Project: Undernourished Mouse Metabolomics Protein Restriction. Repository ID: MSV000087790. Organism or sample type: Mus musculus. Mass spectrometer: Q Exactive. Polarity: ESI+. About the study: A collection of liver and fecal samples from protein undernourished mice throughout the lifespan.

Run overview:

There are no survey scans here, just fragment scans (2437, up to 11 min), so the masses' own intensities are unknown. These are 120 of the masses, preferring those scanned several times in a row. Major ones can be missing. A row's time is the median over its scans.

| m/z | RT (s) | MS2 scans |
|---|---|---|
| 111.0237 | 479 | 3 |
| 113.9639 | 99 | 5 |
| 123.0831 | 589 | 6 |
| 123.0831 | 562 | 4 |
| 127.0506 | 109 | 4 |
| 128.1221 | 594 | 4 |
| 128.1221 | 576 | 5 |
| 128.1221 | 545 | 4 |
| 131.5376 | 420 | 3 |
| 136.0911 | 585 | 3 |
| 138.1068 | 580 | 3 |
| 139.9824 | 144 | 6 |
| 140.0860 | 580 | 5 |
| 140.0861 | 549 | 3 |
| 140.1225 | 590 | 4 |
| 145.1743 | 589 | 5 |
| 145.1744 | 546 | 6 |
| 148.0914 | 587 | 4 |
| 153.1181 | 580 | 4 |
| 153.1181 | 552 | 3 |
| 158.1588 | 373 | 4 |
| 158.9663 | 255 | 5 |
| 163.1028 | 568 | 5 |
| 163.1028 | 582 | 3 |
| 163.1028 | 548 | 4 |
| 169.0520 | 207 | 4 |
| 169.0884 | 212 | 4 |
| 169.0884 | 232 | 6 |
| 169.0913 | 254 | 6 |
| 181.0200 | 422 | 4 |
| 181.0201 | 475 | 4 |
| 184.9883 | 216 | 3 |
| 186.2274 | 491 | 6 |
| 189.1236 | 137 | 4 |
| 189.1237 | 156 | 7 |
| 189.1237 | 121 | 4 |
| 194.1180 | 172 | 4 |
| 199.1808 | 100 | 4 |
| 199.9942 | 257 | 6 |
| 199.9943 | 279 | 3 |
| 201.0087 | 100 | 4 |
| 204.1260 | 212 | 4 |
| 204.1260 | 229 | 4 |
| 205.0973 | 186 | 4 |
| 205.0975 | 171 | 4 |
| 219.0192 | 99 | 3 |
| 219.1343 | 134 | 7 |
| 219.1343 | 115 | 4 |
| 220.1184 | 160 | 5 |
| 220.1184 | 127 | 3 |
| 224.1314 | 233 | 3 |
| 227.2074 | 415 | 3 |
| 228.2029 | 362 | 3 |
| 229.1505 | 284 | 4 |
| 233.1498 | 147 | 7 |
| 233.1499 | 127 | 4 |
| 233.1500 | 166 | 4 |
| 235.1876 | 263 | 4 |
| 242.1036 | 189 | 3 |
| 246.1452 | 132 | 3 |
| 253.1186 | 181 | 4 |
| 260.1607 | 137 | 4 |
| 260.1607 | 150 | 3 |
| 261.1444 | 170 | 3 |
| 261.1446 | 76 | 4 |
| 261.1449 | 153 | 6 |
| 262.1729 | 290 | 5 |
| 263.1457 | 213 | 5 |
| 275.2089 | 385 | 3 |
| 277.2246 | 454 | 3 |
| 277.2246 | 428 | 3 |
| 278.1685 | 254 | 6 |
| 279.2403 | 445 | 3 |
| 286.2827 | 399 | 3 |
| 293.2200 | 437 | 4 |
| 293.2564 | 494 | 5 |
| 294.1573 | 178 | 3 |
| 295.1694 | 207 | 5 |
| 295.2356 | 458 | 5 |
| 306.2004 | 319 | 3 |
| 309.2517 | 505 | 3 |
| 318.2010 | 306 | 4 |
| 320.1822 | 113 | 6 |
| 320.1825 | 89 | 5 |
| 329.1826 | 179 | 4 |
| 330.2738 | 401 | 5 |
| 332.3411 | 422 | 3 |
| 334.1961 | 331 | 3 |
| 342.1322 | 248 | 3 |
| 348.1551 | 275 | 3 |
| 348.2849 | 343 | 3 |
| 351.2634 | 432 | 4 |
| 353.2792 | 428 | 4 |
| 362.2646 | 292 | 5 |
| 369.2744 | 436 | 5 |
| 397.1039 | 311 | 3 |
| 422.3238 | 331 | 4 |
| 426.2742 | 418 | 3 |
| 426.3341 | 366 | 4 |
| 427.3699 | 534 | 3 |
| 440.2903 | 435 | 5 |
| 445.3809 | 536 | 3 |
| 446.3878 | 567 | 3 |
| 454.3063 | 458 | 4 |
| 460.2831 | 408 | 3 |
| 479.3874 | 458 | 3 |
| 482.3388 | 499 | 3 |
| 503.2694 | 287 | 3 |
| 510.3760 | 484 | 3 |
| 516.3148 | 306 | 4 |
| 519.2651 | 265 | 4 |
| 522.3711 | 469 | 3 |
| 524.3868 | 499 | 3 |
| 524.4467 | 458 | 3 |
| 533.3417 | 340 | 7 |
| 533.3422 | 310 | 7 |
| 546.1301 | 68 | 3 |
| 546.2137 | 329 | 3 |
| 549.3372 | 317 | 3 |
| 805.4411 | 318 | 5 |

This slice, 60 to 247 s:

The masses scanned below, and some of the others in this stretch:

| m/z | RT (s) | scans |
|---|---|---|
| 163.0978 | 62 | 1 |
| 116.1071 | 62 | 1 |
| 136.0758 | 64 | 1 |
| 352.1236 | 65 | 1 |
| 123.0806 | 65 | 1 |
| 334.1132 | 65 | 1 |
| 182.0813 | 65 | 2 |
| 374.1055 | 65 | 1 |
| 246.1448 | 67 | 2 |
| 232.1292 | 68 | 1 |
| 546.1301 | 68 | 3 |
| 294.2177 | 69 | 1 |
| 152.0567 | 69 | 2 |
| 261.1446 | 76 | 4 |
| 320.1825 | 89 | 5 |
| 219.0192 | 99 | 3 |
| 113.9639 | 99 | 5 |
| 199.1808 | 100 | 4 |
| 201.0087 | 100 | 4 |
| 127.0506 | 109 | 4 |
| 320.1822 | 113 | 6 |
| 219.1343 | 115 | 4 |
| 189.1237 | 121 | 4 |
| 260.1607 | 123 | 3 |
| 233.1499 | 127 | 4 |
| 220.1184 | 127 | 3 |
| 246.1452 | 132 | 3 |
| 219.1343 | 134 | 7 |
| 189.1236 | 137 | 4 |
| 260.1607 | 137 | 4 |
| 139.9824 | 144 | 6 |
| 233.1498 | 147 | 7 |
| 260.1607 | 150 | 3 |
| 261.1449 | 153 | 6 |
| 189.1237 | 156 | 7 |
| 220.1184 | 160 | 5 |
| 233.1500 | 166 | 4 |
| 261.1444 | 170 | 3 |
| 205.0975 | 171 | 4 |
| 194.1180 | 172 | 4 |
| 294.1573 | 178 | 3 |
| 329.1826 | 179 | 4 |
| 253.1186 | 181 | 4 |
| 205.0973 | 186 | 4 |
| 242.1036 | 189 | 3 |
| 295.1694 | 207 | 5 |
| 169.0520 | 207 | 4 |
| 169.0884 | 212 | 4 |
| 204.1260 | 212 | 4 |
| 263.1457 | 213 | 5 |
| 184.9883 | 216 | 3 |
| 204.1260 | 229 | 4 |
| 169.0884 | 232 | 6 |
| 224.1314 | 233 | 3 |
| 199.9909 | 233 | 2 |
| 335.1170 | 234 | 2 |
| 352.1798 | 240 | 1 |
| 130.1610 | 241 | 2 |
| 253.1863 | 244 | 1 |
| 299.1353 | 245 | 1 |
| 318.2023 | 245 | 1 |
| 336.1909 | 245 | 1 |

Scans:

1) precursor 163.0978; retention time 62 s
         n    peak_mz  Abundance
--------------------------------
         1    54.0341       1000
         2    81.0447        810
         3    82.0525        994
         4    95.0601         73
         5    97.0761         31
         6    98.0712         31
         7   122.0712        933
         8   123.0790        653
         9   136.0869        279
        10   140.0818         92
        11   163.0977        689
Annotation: Fragments: 122.0712 C6H8N3+, 54.0341 C3H4N+. Composition C8H11N4+; not identified further.

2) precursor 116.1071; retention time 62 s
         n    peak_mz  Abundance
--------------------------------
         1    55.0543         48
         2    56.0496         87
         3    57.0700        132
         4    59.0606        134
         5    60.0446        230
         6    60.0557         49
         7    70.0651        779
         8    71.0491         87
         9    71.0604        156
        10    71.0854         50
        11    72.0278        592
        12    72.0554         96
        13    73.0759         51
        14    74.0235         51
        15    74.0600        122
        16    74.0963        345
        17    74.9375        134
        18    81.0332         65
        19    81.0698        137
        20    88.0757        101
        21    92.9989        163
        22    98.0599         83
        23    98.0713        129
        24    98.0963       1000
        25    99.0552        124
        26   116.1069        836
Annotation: Assigned ions: 98.0963 C6H12N+, 70.0651 C4H8N+. Composition C6H14NO+; not identified further.

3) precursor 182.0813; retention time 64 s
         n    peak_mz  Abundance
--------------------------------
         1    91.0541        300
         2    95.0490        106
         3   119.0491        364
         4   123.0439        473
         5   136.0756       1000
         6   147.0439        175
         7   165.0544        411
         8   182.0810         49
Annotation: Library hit: Tyrosine; C9H11NO3; [M+H]+; NC(Cc1ccc(O)cc1)C(=O)O.

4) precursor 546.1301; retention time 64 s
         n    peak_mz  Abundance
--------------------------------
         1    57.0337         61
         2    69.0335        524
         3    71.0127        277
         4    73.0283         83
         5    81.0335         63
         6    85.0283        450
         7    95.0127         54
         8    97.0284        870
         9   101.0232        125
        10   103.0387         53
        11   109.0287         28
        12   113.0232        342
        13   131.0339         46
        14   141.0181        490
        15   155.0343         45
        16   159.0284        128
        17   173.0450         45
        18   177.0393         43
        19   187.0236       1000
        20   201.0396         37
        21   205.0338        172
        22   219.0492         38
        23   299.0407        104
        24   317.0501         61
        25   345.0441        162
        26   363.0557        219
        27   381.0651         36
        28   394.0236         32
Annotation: Fragment formulas: 187.0236 C7H7O6+, 97.0284 C5H5O2+. Ion formula probably C18H28NO18+. Likely class: Organooxygen compounds.

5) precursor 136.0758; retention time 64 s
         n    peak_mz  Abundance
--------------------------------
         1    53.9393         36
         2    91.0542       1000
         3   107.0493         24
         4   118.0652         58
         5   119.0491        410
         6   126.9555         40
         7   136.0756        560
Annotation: Peaks explained: 119.0491 C8H7O+, 118.0652 C8H8N+, 91.0542 C7H7+. Composition C8H10NO+; not identified further. May be an in-source fragment.

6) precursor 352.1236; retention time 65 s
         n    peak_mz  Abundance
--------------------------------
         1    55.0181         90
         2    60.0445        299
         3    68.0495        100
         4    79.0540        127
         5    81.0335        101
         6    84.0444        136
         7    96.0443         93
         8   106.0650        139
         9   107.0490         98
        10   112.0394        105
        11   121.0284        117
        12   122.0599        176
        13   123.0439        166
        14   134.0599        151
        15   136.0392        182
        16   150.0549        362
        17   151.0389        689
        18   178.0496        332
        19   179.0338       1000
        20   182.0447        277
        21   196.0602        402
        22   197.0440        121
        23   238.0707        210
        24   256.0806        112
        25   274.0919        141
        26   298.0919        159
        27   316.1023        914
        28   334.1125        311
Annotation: Losses from the precursor: H2O to 334.1125, 2 H2O to 316.1023, 3 H2O to 298.0919. Assigned ions: 334.1125 C13H20NO9+, 316.1023 C13H18NO8+, 179.0338 C9H7O4+, 178.0496 C9H8NO3+, 151.0389 C8H7O3+, 150.0549 C8H8NO2+. Tentatively N-Acetyl-9-O-acetylneuraminic acid, CC(=O)NC1C(O)CC(O)(C(=O)O)OC1C(O)C(O)COC(C)=O or a related isomer (C13H21NO10, [M+H]+).
Structure candidates for C13H21NO10 [M+H]+, most likely first:
- 38% N-Acetyl-9-O-acetylneuraminic acid, CC(=O)NC1C(O)CC(O)(C(=O)O)OC1C(O)C(O)COC(C)=O
- 7% 7-O-Acetyl-N-acetylneuraminic acid, CC(=O)NC1C(O)CC(O)(C(=O)O)OC1C(OC(C)=O)C(O)CO
- 4% CC(=O)OCC(O)C(O)C1OC(O)(C(=O)O)CC(O)(C(C)=O)C1N
- 4% CC(=O)NC1C(OC(C)=O)CC(O)(C(=O)O)OC1C(O)C(O)CO
- 47% not listed

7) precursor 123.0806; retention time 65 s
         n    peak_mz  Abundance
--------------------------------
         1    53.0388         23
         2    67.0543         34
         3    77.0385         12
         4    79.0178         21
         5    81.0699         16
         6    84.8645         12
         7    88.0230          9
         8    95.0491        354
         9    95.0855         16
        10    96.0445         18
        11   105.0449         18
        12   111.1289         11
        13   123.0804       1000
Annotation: Fragments: 95.0491 C6H7O+, 81.0699 C6H9+, 67.0543 C5H7+, 53.0388 C4H5+. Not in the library, but it fragments like 2-Propylphenol (CCCc1ccccc1O) offset by -14.0157 = -CH2. 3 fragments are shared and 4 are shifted. Likely C8H10O, observed as [M+H]+. Suggests one CH2 fewer (demethylated form or lower homolog). The formula is firmer than the structure.

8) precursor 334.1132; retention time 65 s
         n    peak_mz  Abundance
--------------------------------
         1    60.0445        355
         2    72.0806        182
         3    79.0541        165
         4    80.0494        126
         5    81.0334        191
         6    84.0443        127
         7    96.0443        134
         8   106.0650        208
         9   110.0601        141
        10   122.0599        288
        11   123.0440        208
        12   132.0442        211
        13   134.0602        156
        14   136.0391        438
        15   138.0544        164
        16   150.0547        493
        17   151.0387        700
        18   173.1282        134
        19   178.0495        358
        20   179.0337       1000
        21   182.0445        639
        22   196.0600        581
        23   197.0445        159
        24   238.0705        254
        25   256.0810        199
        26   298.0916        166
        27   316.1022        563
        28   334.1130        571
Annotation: Comes out with scan 6, and the two masses fit one molecule, C13H21NO10, as [M+H]+ there and [M+H-H2O]+ here. So this ion is probably C13H20NO9+.

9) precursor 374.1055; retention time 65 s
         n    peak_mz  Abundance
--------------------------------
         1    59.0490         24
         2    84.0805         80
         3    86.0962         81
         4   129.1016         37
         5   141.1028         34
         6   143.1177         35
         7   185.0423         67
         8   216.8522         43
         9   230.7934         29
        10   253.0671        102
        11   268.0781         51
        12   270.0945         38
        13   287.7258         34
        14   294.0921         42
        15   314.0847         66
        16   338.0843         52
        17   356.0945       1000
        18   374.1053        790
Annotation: Appears at about the same time as scan 6, and the two masses fit one molecule, C13H21NO10, as [M+H]+ there and [M+Na]+ here. That would make the ion C13H21NNaO10+.

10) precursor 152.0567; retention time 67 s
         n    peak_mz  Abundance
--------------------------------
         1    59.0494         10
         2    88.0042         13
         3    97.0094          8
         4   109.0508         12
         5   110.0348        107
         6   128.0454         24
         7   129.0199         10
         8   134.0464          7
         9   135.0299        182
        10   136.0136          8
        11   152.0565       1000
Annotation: Assigned ions: 135.0299 C5H3N4O+, 110.0348 C4H4N3O+. Putatively guanine (C5H5N5O, [M+H]+): Nc1nc(O)c2[nH]cnc2n1 Stereochemistry is not determined.

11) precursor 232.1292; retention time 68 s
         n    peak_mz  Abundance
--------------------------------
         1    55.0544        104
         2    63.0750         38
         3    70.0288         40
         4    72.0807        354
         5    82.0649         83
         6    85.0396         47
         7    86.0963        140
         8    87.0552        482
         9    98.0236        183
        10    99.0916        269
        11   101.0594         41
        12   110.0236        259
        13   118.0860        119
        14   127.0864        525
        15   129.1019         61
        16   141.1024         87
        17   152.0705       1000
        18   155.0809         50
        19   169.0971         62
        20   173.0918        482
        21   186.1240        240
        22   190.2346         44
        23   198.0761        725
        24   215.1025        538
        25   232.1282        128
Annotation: Fragments: 215.1025 C9H15N2O4+, 152.0705 C8H10NO2+. C9H18N3O4+; most likely C9H17N3O4 as [M+H]+. No structure assigned.
Structure candidates for C9H17N3O4 [M+H]+, most likely first:
- 32% Asn-Val, CC(C)C(NC(=O)C(N)CC(N)=O)C(=O)O
- 68% not listed

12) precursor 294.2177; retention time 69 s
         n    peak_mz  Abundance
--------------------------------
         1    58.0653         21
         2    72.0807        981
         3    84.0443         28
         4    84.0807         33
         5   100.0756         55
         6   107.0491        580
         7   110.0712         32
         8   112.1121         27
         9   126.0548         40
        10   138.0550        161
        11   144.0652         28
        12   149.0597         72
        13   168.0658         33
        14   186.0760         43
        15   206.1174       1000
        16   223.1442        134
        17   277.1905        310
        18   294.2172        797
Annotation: Peaks explained: 206.1174 C12H16NO2+, 72.0807 C4H10N+. Composition C16H28N3O2+; not identified further.

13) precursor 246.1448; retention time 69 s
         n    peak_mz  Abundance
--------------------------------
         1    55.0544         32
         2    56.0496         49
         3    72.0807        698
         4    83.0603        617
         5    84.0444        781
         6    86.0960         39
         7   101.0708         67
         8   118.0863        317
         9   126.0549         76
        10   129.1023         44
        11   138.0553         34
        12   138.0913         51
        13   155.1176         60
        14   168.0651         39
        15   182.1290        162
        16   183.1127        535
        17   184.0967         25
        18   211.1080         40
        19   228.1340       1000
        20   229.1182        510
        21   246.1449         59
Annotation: Assigned ions: 228.1340 C10H18N3O3+, 84.0444 C4H6NO+. C10H20N3O4+; most likely C10H19N3O4 as [M+H]+. No structure assigned.
Structure candidates for C10H19N3O4 [M+H]+, most likely first:
- 45% Glutaminyl-Valine, CC(C)C(NC(=O)C(N)CCC(N)=O)C(=O)O
- 55% not listed

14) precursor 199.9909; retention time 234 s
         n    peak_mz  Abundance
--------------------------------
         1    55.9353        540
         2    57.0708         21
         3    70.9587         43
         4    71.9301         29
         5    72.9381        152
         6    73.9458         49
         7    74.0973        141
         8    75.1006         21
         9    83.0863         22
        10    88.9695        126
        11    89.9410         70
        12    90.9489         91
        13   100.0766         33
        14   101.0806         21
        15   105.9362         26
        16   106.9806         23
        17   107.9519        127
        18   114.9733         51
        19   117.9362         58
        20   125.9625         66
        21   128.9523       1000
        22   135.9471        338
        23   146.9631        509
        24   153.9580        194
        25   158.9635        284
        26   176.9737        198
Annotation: Likely inorganic or metal-containing ion.

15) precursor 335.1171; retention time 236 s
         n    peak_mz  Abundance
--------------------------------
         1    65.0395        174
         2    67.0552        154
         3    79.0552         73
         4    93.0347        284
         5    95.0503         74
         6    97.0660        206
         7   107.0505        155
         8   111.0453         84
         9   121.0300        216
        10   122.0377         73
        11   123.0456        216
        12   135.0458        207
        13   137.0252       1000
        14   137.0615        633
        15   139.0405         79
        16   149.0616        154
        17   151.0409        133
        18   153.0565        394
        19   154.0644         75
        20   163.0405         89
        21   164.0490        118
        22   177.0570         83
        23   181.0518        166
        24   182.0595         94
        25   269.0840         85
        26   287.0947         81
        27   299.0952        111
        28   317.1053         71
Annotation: Losses from the precursor: 2 H2O to 299.0952. Candidate ion formulas, none certain: C15H19N4O3S+ 0.32. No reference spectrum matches.

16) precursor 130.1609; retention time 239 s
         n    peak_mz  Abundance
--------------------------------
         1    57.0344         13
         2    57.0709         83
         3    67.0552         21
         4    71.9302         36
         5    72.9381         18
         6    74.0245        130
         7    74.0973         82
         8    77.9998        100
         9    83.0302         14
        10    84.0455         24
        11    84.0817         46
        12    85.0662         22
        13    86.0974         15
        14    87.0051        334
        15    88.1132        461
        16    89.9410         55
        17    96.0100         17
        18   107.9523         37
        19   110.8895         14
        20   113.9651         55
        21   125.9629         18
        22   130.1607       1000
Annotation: Losses from the precursor: C3H6 to 88.1132, C4H8 to 74.0973. No formula scored well. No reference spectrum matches.

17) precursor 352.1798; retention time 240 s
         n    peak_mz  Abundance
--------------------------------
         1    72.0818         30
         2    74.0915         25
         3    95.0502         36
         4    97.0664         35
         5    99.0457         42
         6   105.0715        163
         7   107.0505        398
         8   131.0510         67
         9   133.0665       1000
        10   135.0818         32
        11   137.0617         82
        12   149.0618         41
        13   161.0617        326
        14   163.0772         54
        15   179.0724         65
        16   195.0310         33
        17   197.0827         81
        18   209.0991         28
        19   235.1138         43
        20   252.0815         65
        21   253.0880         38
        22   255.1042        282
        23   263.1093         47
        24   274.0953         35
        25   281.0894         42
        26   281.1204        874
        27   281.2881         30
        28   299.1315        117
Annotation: Ion formula probably C15H30NO6S+. This scan alone may not settle the call.

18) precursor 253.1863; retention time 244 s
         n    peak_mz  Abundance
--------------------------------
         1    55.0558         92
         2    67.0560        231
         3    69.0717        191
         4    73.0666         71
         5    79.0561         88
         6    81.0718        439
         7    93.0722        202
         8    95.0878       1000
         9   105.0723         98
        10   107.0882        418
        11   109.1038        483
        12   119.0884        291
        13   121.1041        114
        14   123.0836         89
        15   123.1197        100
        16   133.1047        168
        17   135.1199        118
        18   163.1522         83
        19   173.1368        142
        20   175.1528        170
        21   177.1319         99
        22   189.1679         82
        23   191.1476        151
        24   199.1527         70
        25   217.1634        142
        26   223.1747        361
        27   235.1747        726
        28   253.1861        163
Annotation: Losses from the precursor: H2O to 235.1747, CH2O to 223.1747. No formula scored well. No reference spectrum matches.

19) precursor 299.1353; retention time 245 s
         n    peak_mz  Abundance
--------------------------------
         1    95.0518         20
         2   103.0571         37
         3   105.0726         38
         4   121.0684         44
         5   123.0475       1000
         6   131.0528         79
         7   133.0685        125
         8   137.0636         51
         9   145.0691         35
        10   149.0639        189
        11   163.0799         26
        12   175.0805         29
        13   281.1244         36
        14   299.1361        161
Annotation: Candidate ion formulas, none certain: C18H17F2N2+ 0.96. If right, neutral C18H16F2N2, [M+H]+. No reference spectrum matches.

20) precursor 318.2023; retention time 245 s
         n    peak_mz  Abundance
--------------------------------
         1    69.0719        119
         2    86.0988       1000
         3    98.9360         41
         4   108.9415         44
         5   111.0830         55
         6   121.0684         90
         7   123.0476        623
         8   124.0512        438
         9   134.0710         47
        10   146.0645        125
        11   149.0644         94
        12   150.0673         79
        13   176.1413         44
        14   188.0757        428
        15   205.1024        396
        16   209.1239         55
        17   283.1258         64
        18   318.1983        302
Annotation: Ion formula probably C14H28N3O5+. This scan alone may not settle the call. Some main peaks are unassigned, so the spectrum may be mixed.

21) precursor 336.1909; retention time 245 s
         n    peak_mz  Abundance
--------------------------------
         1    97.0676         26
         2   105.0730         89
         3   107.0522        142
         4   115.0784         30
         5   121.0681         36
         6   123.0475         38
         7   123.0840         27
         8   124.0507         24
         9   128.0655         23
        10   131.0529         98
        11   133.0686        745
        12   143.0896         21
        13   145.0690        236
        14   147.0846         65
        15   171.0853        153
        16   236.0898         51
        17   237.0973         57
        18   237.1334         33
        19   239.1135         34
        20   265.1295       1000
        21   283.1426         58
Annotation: Ion formula probably C17H26N3O4+. This scan alone may not settle the call. Some main peaks are unassigned, so the spectrum may be mixed.

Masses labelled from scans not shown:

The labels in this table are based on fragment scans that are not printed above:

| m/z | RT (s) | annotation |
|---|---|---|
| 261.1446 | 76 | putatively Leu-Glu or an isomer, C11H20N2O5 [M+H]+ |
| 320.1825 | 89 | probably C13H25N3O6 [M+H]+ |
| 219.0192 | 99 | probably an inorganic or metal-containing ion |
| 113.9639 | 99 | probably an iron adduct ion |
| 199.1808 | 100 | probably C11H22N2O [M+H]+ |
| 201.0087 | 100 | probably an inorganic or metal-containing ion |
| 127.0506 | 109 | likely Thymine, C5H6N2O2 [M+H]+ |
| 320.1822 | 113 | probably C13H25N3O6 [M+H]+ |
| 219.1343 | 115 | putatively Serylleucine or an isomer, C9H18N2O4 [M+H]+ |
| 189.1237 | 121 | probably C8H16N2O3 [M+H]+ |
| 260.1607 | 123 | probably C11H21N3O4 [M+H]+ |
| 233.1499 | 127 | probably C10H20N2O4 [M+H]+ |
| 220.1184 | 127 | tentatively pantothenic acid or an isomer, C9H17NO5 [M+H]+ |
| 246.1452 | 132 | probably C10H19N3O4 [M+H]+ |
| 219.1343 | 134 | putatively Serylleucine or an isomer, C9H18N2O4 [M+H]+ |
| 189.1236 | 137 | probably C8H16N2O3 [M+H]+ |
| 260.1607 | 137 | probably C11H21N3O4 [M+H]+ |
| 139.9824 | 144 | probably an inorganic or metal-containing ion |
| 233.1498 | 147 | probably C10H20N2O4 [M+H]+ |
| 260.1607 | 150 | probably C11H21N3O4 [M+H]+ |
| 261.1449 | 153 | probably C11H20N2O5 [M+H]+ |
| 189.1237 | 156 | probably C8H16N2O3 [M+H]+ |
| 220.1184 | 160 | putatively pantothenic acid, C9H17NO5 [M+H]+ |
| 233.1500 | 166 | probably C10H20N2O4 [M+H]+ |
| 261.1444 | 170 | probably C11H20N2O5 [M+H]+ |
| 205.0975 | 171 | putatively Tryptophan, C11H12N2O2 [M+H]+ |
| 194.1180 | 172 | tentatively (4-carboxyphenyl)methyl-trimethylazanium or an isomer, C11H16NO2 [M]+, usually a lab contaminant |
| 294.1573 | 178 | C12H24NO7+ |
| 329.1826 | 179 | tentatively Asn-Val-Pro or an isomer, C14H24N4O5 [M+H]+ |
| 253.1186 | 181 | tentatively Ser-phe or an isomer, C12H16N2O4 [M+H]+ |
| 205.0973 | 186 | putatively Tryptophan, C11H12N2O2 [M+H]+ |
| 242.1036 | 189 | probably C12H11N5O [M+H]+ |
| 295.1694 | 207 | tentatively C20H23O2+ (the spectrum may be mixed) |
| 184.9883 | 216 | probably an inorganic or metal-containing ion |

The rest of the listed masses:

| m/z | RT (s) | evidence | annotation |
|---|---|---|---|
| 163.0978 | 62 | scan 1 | C8H11N4+ |
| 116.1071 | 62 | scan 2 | C6H14NO+ |
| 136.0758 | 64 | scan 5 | C8H10NO+ |
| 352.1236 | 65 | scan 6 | tentatively N-Acetyl-9-O-acetylneuraminic acid or an isomer, C13H21NO10 [M+H]+ |
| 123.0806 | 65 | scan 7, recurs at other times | probably C8H10O [M+H]+ (perhaps background, or a peak's tail) |
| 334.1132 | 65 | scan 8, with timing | probably [M+H-H2O]+ of the molecule that gives 352.1236 (tentatively N-Acetyl-9-O-acetylneuraminic acid or an isomer) |
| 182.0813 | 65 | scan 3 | putatively Tyrosine, C9H11NO3 [M+H]+ |
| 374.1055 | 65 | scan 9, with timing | probably [M+Na]+ of the molecule that gives 352.1236 (tentatively N-Acetyl-9-O-acetylneuraminic acid or an isomer) |
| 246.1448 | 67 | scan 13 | probably C10H19N3O4 [M+H]+ |
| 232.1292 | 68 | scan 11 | probably C9H17N3O4 [M+H]+ |
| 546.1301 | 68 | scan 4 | tentatively C18H28NO18+ |
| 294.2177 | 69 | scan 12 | C16H28N3O2+ |
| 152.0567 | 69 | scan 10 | putatively guanine, C5H5N5O [M+H]+ |
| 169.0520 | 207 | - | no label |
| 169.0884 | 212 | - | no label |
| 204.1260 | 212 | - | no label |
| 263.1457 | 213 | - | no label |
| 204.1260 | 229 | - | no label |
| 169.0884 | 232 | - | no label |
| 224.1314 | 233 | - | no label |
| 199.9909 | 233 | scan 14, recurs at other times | probably an inorganic or metal-containing ion (perhaps background, or a peak's tail) |
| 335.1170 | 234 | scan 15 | no label |
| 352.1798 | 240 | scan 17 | tentatively C15H30NO6S+ |
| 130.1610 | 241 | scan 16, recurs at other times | no label (perhaps background, or a peak's tail) |
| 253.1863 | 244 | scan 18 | no label |
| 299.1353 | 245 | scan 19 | no label |
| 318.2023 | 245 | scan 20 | tentatively C14H28N3O5+ (the spectrum may be mixed) |
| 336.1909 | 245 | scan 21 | tentatively C17H26N3O4+ (the spectrum may be mixed) |

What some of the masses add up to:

- At 65 s, 3 masses probably come from one molecule, tentatively N-Acetyl-9-O-acetylneuraminic acid or an isomer (C13H21NO10): 352.1236 [M+H]+, 374.1055 [M+Na]+ and 334.1132 [M+H-H2O]+.